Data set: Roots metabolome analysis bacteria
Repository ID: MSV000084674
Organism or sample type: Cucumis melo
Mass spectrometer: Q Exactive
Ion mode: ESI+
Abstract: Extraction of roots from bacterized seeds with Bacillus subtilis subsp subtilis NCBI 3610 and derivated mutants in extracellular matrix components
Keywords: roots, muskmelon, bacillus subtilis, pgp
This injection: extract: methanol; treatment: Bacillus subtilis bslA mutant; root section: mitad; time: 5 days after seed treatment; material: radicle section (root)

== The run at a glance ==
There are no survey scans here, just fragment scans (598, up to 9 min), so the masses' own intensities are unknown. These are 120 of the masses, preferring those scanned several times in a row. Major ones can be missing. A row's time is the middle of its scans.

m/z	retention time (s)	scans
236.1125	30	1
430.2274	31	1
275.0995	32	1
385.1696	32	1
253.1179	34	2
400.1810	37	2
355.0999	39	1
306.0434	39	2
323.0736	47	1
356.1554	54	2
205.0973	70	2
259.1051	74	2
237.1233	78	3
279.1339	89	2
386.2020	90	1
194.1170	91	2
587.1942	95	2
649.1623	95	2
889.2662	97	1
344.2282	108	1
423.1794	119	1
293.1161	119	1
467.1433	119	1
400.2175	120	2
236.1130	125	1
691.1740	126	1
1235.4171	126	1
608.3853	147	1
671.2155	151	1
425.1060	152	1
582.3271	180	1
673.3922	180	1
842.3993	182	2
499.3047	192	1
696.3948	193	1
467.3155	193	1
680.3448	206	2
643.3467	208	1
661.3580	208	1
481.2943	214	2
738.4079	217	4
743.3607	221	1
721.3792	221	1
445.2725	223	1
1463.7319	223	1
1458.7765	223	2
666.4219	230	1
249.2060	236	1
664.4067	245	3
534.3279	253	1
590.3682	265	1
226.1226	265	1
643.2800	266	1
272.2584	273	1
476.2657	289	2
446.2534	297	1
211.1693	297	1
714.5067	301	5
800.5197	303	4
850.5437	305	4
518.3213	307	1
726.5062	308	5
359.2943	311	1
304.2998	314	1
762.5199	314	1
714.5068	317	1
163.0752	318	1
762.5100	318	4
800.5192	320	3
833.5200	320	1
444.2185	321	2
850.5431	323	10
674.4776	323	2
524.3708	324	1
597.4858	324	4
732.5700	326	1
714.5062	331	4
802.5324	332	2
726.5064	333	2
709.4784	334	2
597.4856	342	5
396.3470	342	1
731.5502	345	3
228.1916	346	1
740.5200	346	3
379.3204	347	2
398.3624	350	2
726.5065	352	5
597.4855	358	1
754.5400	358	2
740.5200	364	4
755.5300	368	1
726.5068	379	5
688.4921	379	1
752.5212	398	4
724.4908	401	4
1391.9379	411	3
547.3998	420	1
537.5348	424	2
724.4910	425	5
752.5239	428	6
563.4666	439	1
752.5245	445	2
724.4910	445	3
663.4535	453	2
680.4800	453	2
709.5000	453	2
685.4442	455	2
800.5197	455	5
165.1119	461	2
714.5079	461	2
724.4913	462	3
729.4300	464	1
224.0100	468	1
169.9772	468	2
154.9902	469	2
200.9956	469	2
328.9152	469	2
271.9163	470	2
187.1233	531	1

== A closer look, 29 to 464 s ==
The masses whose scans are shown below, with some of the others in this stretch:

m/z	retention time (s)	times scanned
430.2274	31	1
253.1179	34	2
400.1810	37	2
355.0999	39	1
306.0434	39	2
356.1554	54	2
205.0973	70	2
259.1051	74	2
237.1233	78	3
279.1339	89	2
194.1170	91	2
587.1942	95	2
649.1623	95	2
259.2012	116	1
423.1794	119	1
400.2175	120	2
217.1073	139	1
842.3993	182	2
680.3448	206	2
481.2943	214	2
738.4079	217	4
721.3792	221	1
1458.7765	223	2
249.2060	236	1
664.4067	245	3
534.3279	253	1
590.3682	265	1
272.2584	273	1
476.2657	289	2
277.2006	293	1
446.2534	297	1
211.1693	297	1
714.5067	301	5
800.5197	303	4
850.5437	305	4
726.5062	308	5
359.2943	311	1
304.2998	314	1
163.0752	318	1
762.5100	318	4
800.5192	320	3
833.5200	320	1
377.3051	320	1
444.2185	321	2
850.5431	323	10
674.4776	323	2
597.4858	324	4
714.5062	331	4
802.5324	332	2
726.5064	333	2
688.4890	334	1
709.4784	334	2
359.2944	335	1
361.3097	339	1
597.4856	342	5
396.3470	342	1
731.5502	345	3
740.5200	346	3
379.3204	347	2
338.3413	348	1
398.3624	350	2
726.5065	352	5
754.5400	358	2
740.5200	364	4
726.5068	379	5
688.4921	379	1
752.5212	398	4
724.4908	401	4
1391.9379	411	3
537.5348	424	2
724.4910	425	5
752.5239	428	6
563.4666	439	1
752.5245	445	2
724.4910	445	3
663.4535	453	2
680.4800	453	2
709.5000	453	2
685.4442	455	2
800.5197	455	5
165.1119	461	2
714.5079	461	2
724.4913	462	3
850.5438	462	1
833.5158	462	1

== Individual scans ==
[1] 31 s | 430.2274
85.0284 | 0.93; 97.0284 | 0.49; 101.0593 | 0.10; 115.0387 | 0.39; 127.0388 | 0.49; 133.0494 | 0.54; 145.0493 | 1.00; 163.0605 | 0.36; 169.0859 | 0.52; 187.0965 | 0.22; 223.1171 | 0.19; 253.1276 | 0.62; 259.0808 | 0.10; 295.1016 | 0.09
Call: Likely formula C17H32O11 ([M+NH4]+, ion C17H36NO11+).
Peak formulas, by exact mass: m/z 253.1276 C10H21O7+ | m/z 223.1171 C9H19O6+ | m/z 187.0965 C9H15O4+ | m/z 169.0859 C9H13O3+ | m/z 163.0605 C6H11O5+ | m/z 145.0493 C6H9O4+ | m/z 133.0494 C5H9O4+ | m/z 127.0388 C6H7O3+ | m/z 115.0387 C5H7O3+ | m/z 101.0593 C5H9O2+ | m/z 97.0284 C5H5O2+ | m/z 85.0284 C4H5O2+

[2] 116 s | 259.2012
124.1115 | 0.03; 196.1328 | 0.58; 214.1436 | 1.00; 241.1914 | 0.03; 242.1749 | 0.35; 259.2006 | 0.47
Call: Composition C13H27N2O3+; not identified further.
Peak formulas, by exact mass: m/z 259.2006 precursor | m/z 242.1749 C13H24NO3+ | m/z 214.1436 C11H20NO3+ | m/z 196.1328 C11H18NO2+

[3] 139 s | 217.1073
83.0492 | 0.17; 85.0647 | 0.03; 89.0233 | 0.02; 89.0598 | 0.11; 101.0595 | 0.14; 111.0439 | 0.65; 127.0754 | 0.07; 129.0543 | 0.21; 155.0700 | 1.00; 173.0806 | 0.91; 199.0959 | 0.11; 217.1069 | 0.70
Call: Composition C10H17O5+; not identified further.
Peak formulas, by exact mass: m/z 217.1069 precursor | m/z 199.0959 C10H15O4+ | m/z 173.0806 C8H13O4+ | m/z 155.0700 C8H11O3+ | m/z 129.0543 C6H9O3+ | m/z 127.0754 C7H11O2+ | m/z 111.0439 C6H7O2+ | m/z 101.0595 C5H9O2+ | m/z 89.0598 C4H9O2+ | m/z 83.0492 C5H7O+

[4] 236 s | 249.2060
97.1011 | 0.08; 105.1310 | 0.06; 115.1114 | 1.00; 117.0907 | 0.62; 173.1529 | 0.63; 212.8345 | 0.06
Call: Likely formula C13H28O4 ([M+H]+, ion C13H29O4+). Class: Organooxygen compounds.
Peak formulas, by exact mass: m/z 173.1529 C10H21O2+ | m/z 117.0907 C6H13O2+ | m/z 115.1114 C7H15O+ | m/z 97.1011 C7H13+

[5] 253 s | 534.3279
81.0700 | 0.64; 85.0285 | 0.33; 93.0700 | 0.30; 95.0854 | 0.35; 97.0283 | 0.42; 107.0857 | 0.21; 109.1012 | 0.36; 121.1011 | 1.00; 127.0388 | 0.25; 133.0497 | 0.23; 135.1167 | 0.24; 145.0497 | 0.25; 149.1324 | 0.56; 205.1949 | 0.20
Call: Likely formula C26H44O10 ([M+NH4]+, ion C26H48NO10+). Class: Prenol lipids.
Candidates for C26H44O10 [M+NH4]+, with the chance of each: CC1CCC(C(C)(C)OC2OC(COC3OCC(O)C(O)C3O)C(O)C(O)C2O)CC2=C1CCC2C 0.08 | C=CC(C)(CCC=C(C)CCC=C(C)C)OC1OC(COC2OCC(O)C(O)C2O)C(O)C(O)C1O (in silico) 0.04 | none of these 0.88
Peak formulas, by exact mass: m/z 205.1949 C15H25+ | m/z 149.1324 C11H17+ | m/z 145.0497 C6H9O4+ | m/z 135.1167 C10H15+ | m/z 133.0497 C5H9O4+ | m/z 127.0388 C6H7O3+ | m/z 109.1012 C8H13+ | m/z 107.0857 C8H11+ | m/z 97.0283 C5H5O2+ | m/z 95.0854 C7H11+ | m/z 93.0700 C7H9+ | m/z 85.0285 C4H5O2+ | m/z 81.0700 C6H9+

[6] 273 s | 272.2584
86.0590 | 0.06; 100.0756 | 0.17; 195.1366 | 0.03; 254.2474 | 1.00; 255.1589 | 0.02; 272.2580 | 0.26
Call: Likely formula C16H33NO2 ([M+H]+, ion C16H34NO2+).
Candidates for C16H33NO2 [M+H]+, with the chance of each: CCCCCCCCCCCCN1CCOC(O)C1 (in silico) 0.11 | none of these 0.89
Peak formulas, by exact mass: m/z 272.2580 precursor | m/z 254.2474 C16H32NO+ | m/z 100.0756 C5H10NO+ | m/z 86.0590 C4H8NO+

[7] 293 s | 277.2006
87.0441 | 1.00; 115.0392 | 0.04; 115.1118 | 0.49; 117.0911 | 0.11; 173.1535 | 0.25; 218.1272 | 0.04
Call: Likely formula C14H28O5 ([M+H]+, ion C14H29O5+).
Peak formulas, by exact mass: m/z 173.1535 C10H21O2+ | m/z 117.0911 C6H13O2+ | m/z 115.1118 C7H15O+ | m/z 115.0392 C5H7O3+ | m/z 87.0441 C4H7O2+

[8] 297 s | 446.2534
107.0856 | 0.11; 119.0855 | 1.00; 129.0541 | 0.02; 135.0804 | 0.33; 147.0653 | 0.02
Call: Likely formula C25H32O6 ([M+NH4]+, ion C25H36NO6+).
Candidates for C25H32O6 [M+NH4]+, with the chance of each: Cc1ccc(C2OC(C(O)CO)C3OC(c4ccc(C)c(C)c4)OC(C)C3O2)cc1C 0.13 | Cc1ccc(C2OC3COC(c4ccc(C(C)C)cc4)OC3C(C(O)CO)O2)cc1C 0.09 | Cc1ccc(C2OCC3OC(c4ccc(C(C)C)cc4)OC(C(O)CO)C3O2)cc1C 0.05 | none of these 0.73
Peak formulas, by exact mass: m/z 135.0804 C9H11O+ | m/z 119.0855 C9H11+ | m/z 107.0856 C8H11+

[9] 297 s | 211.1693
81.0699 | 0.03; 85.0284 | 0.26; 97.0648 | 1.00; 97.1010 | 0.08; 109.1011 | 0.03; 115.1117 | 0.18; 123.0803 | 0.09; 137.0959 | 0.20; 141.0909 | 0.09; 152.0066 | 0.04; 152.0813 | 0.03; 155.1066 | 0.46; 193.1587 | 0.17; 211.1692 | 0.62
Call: Composition C13H23O2+; not identified further.
Peak formulas, by exact mass: m/z 211.1692 precursor | m/z 193.1587 C13H21O+ | m/z 155.1066 C9H15O2+ | m/z 141.0909 C8H13O2+ | m/z 137.0959 C9H13O+ | m/z 123.0803 C8H11O+ | m/z 115.1117 C7H15O+ | m/z 97.1010 C7H13+ | m/z 97.0648 C6H9O+ | m/z 85.0284 C4H5O2+

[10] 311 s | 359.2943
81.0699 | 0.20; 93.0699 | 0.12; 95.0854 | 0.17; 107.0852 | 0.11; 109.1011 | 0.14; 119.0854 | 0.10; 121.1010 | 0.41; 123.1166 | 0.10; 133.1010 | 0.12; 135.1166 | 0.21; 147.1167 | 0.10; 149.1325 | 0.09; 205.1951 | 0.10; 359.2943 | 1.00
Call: Composition C24H39O2+; not identified further.
Peak formulas, by exact mass: m/z 359.2943 precursor | m/z 205.1951 C15H25+ | m/z 149.1325 C11H17+ | m/z 147.1167 C11H15+ | m/z 135.1166 C10H15+ | m/z 133.1010 C10H13+ | m/z 123.1166 C9H15+ | m/z 119.0854 C9H11+ | m/z 109.1011 C8H13+ | m/z 107.0852 C8H11+ | m/z 95.0854 C7H11+ | m/z 93.0699 C7H9+ | m/z 81.0699 C6H9+

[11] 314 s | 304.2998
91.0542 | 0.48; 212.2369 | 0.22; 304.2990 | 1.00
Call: Composition C21H38N+; not identified further. Class: Benzene and substituted derivatives.
Peak formulas, by exact mass: m/z 304.2990 precursor | m/z 212.2369 C14H30N+ | m/z 91.0542 C7H7+

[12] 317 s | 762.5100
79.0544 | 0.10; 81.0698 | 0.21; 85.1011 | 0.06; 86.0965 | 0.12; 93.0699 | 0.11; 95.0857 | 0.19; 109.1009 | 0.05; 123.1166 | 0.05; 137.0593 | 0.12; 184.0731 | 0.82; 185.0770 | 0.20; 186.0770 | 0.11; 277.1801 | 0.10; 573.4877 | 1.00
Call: The ion is best explained as C43H73NO8P+.
Peak formulas, by exact mass: m/z 573.4877 C37H65O4+ | m/z 277.1801 C17H25O3+ | m/z 184.0731 C5H15NO4P+ | m/z 137.0593 C8H9O2+ | m/z 123.1166 C9H15+ | m/z 109.1009 C8H13+ | m/z 95.0857 C7H11+ | m/z 93.0699 C7H9+ | m/z 86.0965 C5H12N+ | m/z 85.1011 C6H13+ | m/z 81.0698 C6H9+ | m/z 79.0544 C6H7+

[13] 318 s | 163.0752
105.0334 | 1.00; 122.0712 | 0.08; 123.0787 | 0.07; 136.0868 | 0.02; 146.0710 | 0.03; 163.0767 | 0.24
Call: Likely formula C10H10O2 ([M+H]+, ion C10H11O2+).
Candidates for C10H10O2 [M+H]+, with the chance of each: Allyl benzoate, C=CCOC(=O)c1ccccc1 0.40 | Benzoylacetone, CC(=O)CC(=O)c1ccccc1 0.14 | 1-(7-methoxycyclohepta-1,3,4,6-tetraen-1-yl)ethanone, COC1=CC=C=CC=C1C(C)=O 0.13 | none of these 0.33
Peak formulas, by exact mass: m/z 163.0767 precursor | m/z 105.0334 C7H5O+

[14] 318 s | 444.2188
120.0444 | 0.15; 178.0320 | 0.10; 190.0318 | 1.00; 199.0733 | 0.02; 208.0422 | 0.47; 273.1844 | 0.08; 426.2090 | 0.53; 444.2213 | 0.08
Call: Likely formula C25H33NO4S ([M+H]+, ion C25H34NO4S+).
Peak formulas, by exact mass: m/z 444.2213 precursor | m/z 426.2090 C25H32NO3S+ | m/z 273.1844 C18H25O2+ | m/z 208.0422 C10H10NO2S+ | m/z 190.0318 C10H8NOS+ | m/z 178.0320 C9H8NOS+ | m/z 120.0444 C7H6NO+

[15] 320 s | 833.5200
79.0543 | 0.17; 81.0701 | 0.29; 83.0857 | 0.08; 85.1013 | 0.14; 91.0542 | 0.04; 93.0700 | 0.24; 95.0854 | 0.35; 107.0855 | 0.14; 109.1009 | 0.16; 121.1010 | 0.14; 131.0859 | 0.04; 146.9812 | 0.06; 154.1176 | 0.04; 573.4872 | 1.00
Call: Likely formula C43H77O13P ([M+H]+, ion C43H78O13P+).
Peak formulas, by exact mass: m/z 573.4872 C37H65O4+ | m/z 109.1009 C8H13+ | m/z 107.0855 C8H11+ | m/z 95.0854 C7H11+ | m/z 93.0700 C7H9+ | m/z 91.0542 C7H7+ | m/z 85.1013 C6H13+ | m/z 83.0857 C6H11+ | m/z 81.0701 C6H9+ | m/z 79.0543 C6H7+

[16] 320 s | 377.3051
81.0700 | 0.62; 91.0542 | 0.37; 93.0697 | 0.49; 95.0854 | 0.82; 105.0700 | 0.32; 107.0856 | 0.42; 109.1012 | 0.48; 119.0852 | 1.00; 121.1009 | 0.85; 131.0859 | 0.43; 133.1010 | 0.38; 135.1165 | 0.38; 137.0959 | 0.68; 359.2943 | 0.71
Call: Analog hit: FA 20:3 | [M+H]+ | delta +70.0419 | +C4H6O. Likely C24H40O3, observed as [M+H]+. Treat the relationship as a lead only.
Peak formulas, by exact mass: m/z 359.2943 C24H39O2+ | m/z 137.0959 C9H13O+ | m/z 135.1165 C10H15+ | m/z 133.1010 C10H13+ | m/z 131.0859 C10H11+ | m/z 119.0852 C9H11+ | m/z 109.1012 C8H13+ | m/z 107.0856 C8H11+ | m/z 105.0700 C8H9+ | m/z 95.0854 C7H11+ | m/z 93.0697 C7H9+ | m/z 91.0542 C7H7+ | m/z 81.0700 C6H9+

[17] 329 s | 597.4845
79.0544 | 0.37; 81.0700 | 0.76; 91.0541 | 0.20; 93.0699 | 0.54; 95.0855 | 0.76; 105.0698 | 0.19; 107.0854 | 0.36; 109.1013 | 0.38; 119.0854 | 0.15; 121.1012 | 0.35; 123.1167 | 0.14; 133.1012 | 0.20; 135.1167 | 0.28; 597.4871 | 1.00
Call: Ion formula probably C39H65O4+.
Peak formulas, by exact mass: m/z 597.4871 precursor | m/z 135.1167 C10H15+ | m/z 133.1012 C10H13+ | m/z 123.1167 C9H15+ | m/z 119.0854 C9H11+ | m/z 109.1013 C8H13+ | m/z 107.0854 C8H11+ | m/z 105.0698 C8H9+ | m/z 95.0855 C7H11+ | m/z 93.0699 C7H9+ | m/z 91.0541 C7H7+ | m/z 81.0700 C6H9+ | m/z 79.0544 C6H7+

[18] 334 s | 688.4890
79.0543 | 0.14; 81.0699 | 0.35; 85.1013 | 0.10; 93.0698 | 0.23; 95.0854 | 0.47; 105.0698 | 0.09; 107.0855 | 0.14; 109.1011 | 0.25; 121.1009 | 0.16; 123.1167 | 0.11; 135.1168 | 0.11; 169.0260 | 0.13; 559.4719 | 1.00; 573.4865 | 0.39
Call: Composition C37H71NO8P+; not identified further. Class: Glycerophospholipids.
Peak formulas, by exact mass: m/z 559.4719 C36H63O4+ | m/z 169.0260 C4H10O5P+ | m/z 135.1168 C10H15+ | m/z 123.1167 C9H15+ | m/z 109.1011 C8H13+ | m/z 107.0855 C8H11+ | m/z 105.0698 C8H9+ | m/z 95.0854 C7H11+ | m/z 93.0698 C7H9+ | m/z 85.1013 C6H13+ | m/z 81.0699 C6H9+ | m/z 79.0543 C6H7+

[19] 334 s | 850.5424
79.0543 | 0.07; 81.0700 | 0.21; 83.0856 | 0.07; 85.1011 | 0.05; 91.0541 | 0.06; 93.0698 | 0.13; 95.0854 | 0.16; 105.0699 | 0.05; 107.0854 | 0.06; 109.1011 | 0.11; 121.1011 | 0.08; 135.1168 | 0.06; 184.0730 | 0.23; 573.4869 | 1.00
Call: Composition C43H81NO13P+; not identified further.
Peak formulas, by exact mass: m/z 573.4869 C37H65O4+ | m/z 184.0730 C5H15NO4P+ | m/z 135.1168 C10H15+ | m/z 109.1011 C8H13+ | m/z 107.0854 C8H11+ | m/z 105.0699 C8H9+ | m/z 95.0854 C7H11+ | m/z 93.0698 C7H9+ | m/z 91.0541 C7H7+ | m/z 85.1011 C6H13+ | m/z 83.0856 C6H11+ | m/z 81.0700 C6H9+ | m/z 79.0543 C6H7+

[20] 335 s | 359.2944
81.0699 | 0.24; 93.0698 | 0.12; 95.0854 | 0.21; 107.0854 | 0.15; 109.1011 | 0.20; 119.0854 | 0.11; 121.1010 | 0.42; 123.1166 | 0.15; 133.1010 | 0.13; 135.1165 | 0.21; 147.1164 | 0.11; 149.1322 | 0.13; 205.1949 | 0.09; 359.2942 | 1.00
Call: Composition C24H39O2+; not identified further. Class: Steroids and steroid derivatives.
Peak formulas, by exact mass: m/z 359.2942 precursor | m/z 205.1949 C15H25+ | m/z 149.1322 C11H17+ | m/z 147.1164 C11H15+ | m/z 135.1165 C10H15+ | m/z 133.1010 C10H13+ | m/z 123.1166 C9H15+ | m/z 119.0854 C9H11+ | m/z 109.1011 C8H13+ | m/z 107.0854 C8H11+ | m/z 95.0854 C7H11+ | m/z 93.0698 C7H9+ | m/z 81.0699 C6H9+

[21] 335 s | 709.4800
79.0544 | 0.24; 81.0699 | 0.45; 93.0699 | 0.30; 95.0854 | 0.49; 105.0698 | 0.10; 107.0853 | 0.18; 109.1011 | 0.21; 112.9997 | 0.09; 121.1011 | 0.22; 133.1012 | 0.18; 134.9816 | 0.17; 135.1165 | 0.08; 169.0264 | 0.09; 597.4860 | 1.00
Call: Tentatively CCC=CCC=CCC=CCCCCCCCC(=O)OC(COC(=O)CCCCCCCC=CCC=CCCCCC)COP(=O)(O)OC or a related isomer (C40H69O8P, [M+H]+). Class: Glycerophospholipids.
Peak formulas, by exact mass: m/z 597.4860 C39H65O4+ | m/z 169.0264 C4H10O5P+ | m/z 135.1165 C10H15+ | m/z 133.1012 C10H13+ | m/z 112.9997 CH6O4P+ | m/z 109.1011 C8H13+ | m/z 107.0853 C8H11+ | m/z 105.0698 C8H9+ | m/z 95.0854 C7H11+ | m/z 93.0699 C7H9+ | m/z 81.0699 C6H9+ | m/z 79.0544 C6H7+

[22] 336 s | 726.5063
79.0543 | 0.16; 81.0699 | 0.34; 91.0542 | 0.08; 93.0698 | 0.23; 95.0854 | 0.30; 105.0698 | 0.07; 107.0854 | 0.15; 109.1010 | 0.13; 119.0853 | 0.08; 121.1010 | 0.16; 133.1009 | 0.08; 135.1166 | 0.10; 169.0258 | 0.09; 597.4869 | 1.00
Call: Elutes with scan 21, and the two masses fit one molecule, C40H69O8P, as [M+H]+ there and [M+NH4]+ here. The ion is then C40H73NO8P+.
Peak formulas, by exact mass: m/z 169.0258 C4H10O5P+ | m/z 135.1166 C10H15+ | m/z 133.1009 C10H13+ | m/z 119.0853 C9H11+ | m/z 109.1010 C8H13+ | m/z 107.0854 C8H11+ | m/z 105.0698 C8H9+ | m/z 95.0854 C7H11+ | m/z 93.0698 C7H9+ | m/z 91.0542 C7H7+ | m/z 81.0699 C6H9+ | m/z 79.0543 C6H7+

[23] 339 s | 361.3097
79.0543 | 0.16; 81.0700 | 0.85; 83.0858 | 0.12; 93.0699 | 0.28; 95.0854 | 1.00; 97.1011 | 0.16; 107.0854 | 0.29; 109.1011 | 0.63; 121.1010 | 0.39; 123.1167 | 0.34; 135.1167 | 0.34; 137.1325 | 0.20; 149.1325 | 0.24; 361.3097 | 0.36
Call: Composition C24H41O2+; not identified further.
Peak formulas, by exact mass: m/z 361.3097 precursor | m/z 149.1325 C11H17+ | m/z 137.1325 C10H17+ | m/z 135.1167 C10H15+ | m/z 123.1167 C9H15+ | m/z 109.1011 C8H13+ | m/z 107.0854 C8H11+ | m/z 97.1011 C7H13+ | m/z 95.0854 C7H11+ | m/z 93.0699 C7H9+ | m/z 83.0858 C6H11+ | m/z 81.0700 C6H9+ | m/z 79.0543 C6H7+

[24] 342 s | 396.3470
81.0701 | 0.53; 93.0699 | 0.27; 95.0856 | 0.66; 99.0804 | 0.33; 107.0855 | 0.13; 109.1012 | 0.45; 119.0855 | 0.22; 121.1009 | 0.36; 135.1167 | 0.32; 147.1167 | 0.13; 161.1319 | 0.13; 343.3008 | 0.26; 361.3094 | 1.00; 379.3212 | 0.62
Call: Likely formula C24H42O3 ([M+NH4]+, ion C24H46NO3+).
Peak formulas, by exact mass: m/z 379.3212 C24H43O3+ | m/z 361.3094 C24H41O2+ | m/z 161.1319 C12H17+ | m/z 147.1167 C11H15+ | m/z 135.1167 C10H15+ | m/z 119.0855 C9H11+ | m/z 109.1012 C8H13+ | m/z 107.0855 C8H11+ | m/z 99.0804 C6H11O+ | m/z 95.0856 C7H11+ | m/z 93.0699 C7H9+ | m/z 81.0701 C6H9+

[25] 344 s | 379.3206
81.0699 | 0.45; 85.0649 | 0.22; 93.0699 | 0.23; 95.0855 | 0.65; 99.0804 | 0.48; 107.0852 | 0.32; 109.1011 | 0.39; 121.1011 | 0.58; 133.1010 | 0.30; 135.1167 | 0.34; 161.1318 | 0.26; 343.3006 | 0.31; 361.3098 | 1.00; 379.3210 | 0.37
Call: Comes out with scan 24, and together they fit one molecule, C24H42O3, as [M+NH4]+ there and [M+H]+ here. The ion is then C24H43O3+.
Peak formulas, by exact mass: m/z 379.3210 precursor | m/z 361.3098 C24H41O2+ | m/z 161.1318 C12H17+ | m/z 135.1167 C10H15+ | m/z 133.1010 C10H13+ | m/z 109.1011 C8H13+ | m/z 107.0852 C8H11+ | m/z 99.0804 C6H11O+ | m/z 95.0855 C7H11+ | m/z 93.0699 C7H9+ | m/z 85.0649 C5H9O+ | m/z 81.0699 C6H9+

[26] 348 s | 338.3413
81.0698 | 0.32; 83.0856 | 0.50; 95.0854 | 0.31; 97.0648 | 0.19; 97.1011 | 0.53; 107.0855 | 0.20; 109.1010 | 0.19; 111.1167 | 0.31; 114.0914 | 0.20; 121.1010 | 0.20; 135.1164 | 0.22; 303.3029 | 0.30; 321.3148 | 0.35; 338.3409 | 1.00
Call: Composition C22H44NO+; not identified further. Class: Fatty Acyls.
Peak formulas, by exact mass: m/z 338.3409 precursor | m/z 321.3148 C22H41O+ | m/z 135.1164 C10H15+ | m/z 114.0914 C6H12NO+ | m/z 111.1167 C8H15+ | m/z 109.1010 C8H13+ | m/z 107.0855 C8H11+ | m/z 97.1011 C7H13+ | m/z 97.0648 C6H9O+ | m/z 95.0854 C7H11+ | m/z 83.0856 C6H11+ | m/z 81.0698 C6H9+

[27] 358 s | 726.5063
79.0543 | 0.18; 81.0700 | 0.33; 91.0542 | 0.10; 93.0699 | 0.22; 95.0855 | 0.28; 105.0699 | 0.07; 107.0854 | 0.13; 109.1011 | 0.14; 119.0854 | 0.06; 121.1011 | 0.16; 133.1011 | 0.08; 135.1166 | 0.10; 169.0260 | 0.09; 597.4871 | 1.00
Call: Likely formula C40H69O8P ([M+NH4]+, ion C40H73NO8P+).
Peak formulas, by exact mass: m/z 597.4871 C39H65O4+ | m/z 169.0260 C4H10O5P+ | m/z 135.1166 C10H15+ | m/z 133.1011 C10H13+ | m/z 119.0854 C9H11+ | m/z 109.1011 C8H13+ | m/z 107.0854 C8H11+ | m/z 105.0699 C8H9+ | m/z 95.0855 C7H11+ | m/z 93.0699 C7H9+ | m/z 91.0542 C7H7+ | m/z 81.0700 C6H9+ | m/z 79.0543 C6H7+

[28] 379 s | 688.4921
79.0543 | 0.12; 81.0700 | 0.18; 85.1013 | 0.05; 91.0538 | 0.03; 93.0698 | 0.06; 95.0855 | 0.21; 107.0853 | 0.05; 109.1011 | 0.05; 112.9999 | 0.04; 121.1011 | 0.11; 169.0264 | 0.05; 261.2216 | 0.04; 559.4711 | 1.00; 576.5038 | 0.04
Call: Composition C37H71NO8P+; not identified further.
Peak formulas, by exact mass: m/z 559.4711 C36H63O4+ | m/z 261.2216 C18H29O+ | m/z 169.0264 C4H10O5P+ | m/z 109.1011 C8H13+ | m/z 107.0853 C8H11+ | m/z 95.0855 C7H11+ | m/z 93.0698 C7H9+ | m/z 85.1013 C6H13+ | m/z 81.0700 C6H9+ | m/z 79.0543 C6H7+

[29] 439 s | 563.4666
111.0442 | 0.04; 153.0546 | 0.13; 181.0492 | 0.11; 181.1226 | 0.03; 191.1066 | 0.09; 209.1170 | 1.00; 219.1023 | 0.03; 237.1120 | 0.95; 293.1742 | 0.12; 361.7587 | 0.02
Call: Composition C35H63O5+; not identified further.
Peak formulas, by exact mass: m/z 293.1742 C17H25O4+ | m/z 237.1120 C13H17O4+ | m/z 209.1170 C12H17O3+ | m/z 191.1066 C12H15O2+ | m/z 181.0492 C9H9O4+ | m/z 153.0546 C8H9O3+

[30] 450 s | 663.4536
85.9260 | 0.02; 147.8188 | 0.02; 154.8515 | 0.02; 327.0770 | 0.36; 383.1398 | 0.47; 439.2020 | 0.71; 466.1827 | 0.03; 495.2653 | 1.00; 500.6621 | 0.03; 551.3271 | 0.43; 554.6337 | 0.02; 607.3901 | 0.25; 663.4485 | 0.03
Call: Composition C42H64O4P+; not identified further. Class: Organic phosphoric acids and derivatives.
Peak formulas, by exact mass: m/z 663.4485 precursor | m/z 607.3901 C38H56O4P+ | m/z 551.3271 C34H48O4P+ | m/z 495.2653 C30H40O4P+ | m/z 439.2020 C26H32O4P+ | m/z 383.1398 C22H24O4P+ | m/z 327.0770 C18H16O4P+

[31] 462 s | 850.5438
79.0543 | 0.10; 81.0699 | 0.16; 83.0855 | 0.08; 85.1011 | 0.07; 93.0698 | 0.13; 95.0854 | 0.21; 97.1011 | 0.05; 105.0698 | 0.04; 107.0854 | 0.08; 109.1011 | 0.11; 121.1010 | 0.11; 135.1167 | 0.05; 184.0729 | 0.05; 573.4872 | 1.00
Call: Lipid: PI 34:3 (C43H77O13P, [M+NH4]+).
Peak formulas, by exact mass: m/z 573.4872 C37H65O4+ | m/z 135.1167 C10H15+ | m/z 109.1011 C8H13+ | m/z 107.0854 C8H11+ | m/z 105.0698 C8H9+ | m/z 97.1011 C7H13+ | m/z 95.0854 C7H11+ | m/z 93.0698 C7H9+ | m/z 85.1011 C6H13+ | m/z 83.0855 C6H11+ | m/z 81.0699 C6H9+ | m/z 79.0543 C6H7+

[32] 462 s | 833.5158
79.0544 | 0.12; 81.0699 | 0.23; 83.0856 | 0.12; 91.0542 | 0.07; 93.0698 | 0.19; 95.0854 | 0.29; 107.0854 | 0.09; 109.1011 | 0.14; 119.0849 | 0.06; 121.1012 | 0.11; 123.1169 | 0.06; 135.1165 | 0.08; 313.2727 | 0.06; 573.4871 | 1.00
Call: Appears at about the same time as scan 31, and the two masses fit one molecule, C43H77O13P, as [M+NH4]+ there and [M+H]+ here. So this ion is probably C43H78O13P+.
Peak formulas, by exact mass: m/z 573.4871 C37H65O4+ | m/z 313.2727 C19H37O3+ | m/z 135.1165 C10H15+ | m/z 123.1169 C9H15+ | m/z 119.0849 C9H11+ | m/z 109.1011 C8H13+ | m/z 107.0854 C8H11+ | m/z 95.0854 C7H11+ | m/z 93.0698 C7H9+ | m/z 91.0542 C7H7+ | m/z 83.0856 C6H11+ | m/z 81.0699 C6H9+ | m/z 79.0544 C6H7+

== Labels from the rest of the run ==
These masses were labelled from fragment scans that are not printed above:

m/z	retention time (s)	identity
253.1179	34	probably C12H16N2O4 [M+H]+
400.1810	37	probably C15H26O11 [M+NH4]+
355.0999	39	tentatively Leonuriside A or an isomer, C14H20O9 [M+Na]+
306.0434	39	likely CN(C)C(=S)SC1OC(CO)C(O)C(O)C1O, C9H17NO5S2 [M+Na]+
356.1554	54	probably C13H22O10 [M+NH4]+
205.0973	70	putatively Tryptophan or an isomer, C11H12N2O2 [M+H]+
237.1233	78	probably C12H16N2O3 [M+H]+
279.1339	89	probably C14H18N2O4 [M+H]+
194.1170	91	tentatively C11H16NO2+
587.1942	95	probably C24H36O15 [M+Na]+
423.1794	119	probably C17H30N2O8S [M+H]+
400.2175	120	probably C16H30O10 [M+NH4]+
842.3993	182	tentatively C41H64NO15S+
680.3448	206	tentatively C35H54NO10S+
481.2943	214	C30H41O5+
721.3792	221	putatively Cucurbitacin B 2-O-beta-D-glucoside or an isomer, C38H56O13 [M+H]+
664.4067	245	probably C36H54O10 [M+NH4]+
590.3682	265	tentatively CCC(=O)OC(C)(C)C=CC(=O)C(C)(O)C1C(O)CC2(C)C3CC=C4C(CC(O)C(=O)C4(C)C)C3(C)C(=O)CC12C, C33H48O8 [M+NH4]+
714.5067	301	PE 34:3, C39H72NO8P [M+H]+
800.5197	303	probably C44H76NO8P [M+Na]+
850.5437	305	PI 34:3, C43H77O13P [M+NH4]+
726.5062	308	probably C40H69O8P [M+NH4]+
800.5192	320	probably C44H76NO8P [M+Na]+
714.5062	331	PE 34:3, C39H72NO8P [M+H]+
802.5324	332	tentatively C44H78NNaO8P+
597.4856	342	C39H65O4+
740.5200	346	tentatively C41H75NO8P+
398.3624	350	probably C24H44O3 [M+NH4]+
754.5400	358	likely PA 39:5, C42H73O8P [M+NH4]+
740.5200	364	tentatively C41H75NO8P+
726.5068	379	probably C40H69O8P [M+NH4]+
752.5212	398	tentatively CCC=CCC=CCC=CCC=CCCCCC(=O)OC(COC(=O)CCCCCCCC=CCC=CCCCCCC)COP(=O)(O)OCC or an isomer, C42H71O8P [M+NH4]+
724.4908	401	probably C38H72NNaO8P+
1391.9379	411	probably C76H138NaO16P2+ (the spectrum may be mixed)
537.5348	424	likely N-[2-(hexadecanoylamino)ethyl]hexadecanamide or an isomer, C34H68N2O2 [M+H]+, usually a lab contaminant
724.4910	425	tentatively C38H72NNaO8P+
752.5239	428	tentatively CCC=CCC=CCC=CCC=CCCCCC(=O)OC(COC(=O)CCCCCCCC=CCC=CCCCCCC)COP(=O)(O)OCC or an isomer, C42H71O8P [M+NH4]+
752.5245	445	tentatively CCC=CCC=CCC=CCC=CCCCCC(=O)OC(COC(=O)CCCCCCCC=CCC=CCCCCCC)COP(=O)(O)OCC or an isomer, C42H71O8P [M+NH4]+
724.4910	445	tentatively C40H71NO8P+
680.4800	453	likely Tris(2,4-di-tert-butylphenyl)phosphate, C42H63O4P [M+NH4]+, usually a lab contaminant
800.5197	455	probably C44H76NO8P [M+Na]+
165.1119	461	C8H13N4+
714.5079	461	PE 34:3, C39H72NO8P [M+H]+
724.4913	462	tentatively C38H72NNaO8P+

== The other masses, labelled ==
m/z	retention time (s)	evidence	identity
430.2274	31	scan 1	probably C17H32O11 [M+NH4]+
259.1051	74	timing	probably [M+Na]+ of the molecule that gives 237.1233 (C12H16N2O3)
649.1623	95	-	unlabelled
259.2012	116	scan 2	C13H27N2O3+
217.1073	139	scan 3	C10H17O5+
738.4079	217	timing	probably [M+NH4]+ of the molecule that gives 721.3792 (putatively Cucurbitacin B 2-O-beta-D-glucoside or an isomer)
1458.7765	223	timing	probably [2M+NH4]+ of the molecule that gives 721.3792 (putatively Cucurbitacin B 2-O-beta-D-glucoside or an isomer)
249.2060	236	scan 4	probably C13H28O4 [M+H]+
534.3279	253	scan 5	probably C26H44O10 [M+NH4]+
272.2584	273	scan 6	probably C16H33NO2 [M+H]+
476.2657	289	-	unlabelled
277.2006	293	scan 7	probably C14H28O5 [M+H]+
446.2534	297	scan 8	probably C25H32O6 [M+NH4]+
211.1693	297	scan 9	C13H23O2+
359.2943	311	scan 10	C24H39O2+
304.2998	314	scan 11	C21H38N+
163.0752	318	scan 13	probably C10H10O2 [M+H]+
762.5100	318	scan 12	C43H73NO8P+
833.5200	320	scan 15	probably C43H77O13P [M+H]+
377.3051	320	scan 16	probably C24H40O3 [M+H]+
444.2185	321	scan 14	probably C25H33NO4S [M+H]+
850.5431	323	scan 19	C43H81NO13P+
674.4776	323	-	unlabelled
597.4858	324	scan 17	tentatively C39H65O4+
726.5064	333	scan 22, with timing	probably [M+NH4]+ of the molecule that gives 709.4784 (C40H69O8P)
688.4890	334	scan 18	C37H71NO8P+
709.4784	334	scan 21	tentatively CCC=CCC=CCC=CCCCCCCCC(=O)OC(COC(=O)CCCCCCCC=CCC=CCCCCC)COP(=O)(O)OC or an isomer, C40H69O8P [M+H]+
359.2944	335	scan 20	C24H39O2+
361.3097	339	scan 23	C24H41O2+
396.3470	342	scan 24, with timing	probably [M+NH4]+ of the molecule that gives 379.3204 (C24H42O3)
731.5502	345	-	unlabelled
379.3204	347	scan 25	probably C24H42O3 [M+H]+
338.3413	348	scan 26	C22H44NO+
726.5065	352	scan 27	probably C40H69O8P [M+NH4]+
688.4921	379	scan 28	C37H71NO8P+
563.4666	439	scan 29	C35H63O5+
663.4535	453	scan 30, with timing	probably [M+H]+ of the molecule that gives 680.4800 (likely Tris(2,4-di-tert-butylphenyl)phosphate), usually a lab contaminant
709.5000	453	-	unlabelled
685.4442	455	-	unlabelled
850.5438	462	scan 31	PI 34:3, C43H77O13P [M+NH4]+
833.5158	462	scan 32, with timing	probably [M+H]+ of the molecule that gives 850.5438 (PI 34:3)

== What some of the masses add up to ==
- At 78 s, 2 masses probably come from one molecule, C12H16N2O3: 237.1233 [M+H]+ and 259.1051 [M+Na]+.
- At 221 s, 3 masses probably come from one molecule, putatively Cucurbitacin B 2-O-beta-D-glucoside or an isomer (C38H56O13): 721.3792 [M+H]+, 738.4079 [M+NH4]+ and 1458.7765 [2M+NH4]+.
- At 334 s, 2 masses probably come from one molecule, tentatively CCC=CCC=CCC=CCCCCCCCC(=O)OC(COC(=O)CCCCCCCC=CCC=CCCCCC)COP(=O)(O)OC or an isomer (C40H69O8P): 709.4784 [M+H]+ and 726.5064 [M+NH4]+.
- At 347 s, 2 masses probably come from one molecule, C24H42O3: 379.3204 [M+H]+ and 396.3470 [M+NH4]+.
- At 453 s, 2 masses probably come from one molecule, likely Tris(2,4-di-tert-butylphenyl)phosphate (C42H63O4P), usually a lab contaminant: 680.4800 [M+NH4]+ and 663.4535 [M+H]+.
- At 462 s, 2 masses probably come from one molecule, PI 34:3 (C43H77O13P): 850.5438 [M+NH4]+ and 833.5158 [M+H]+.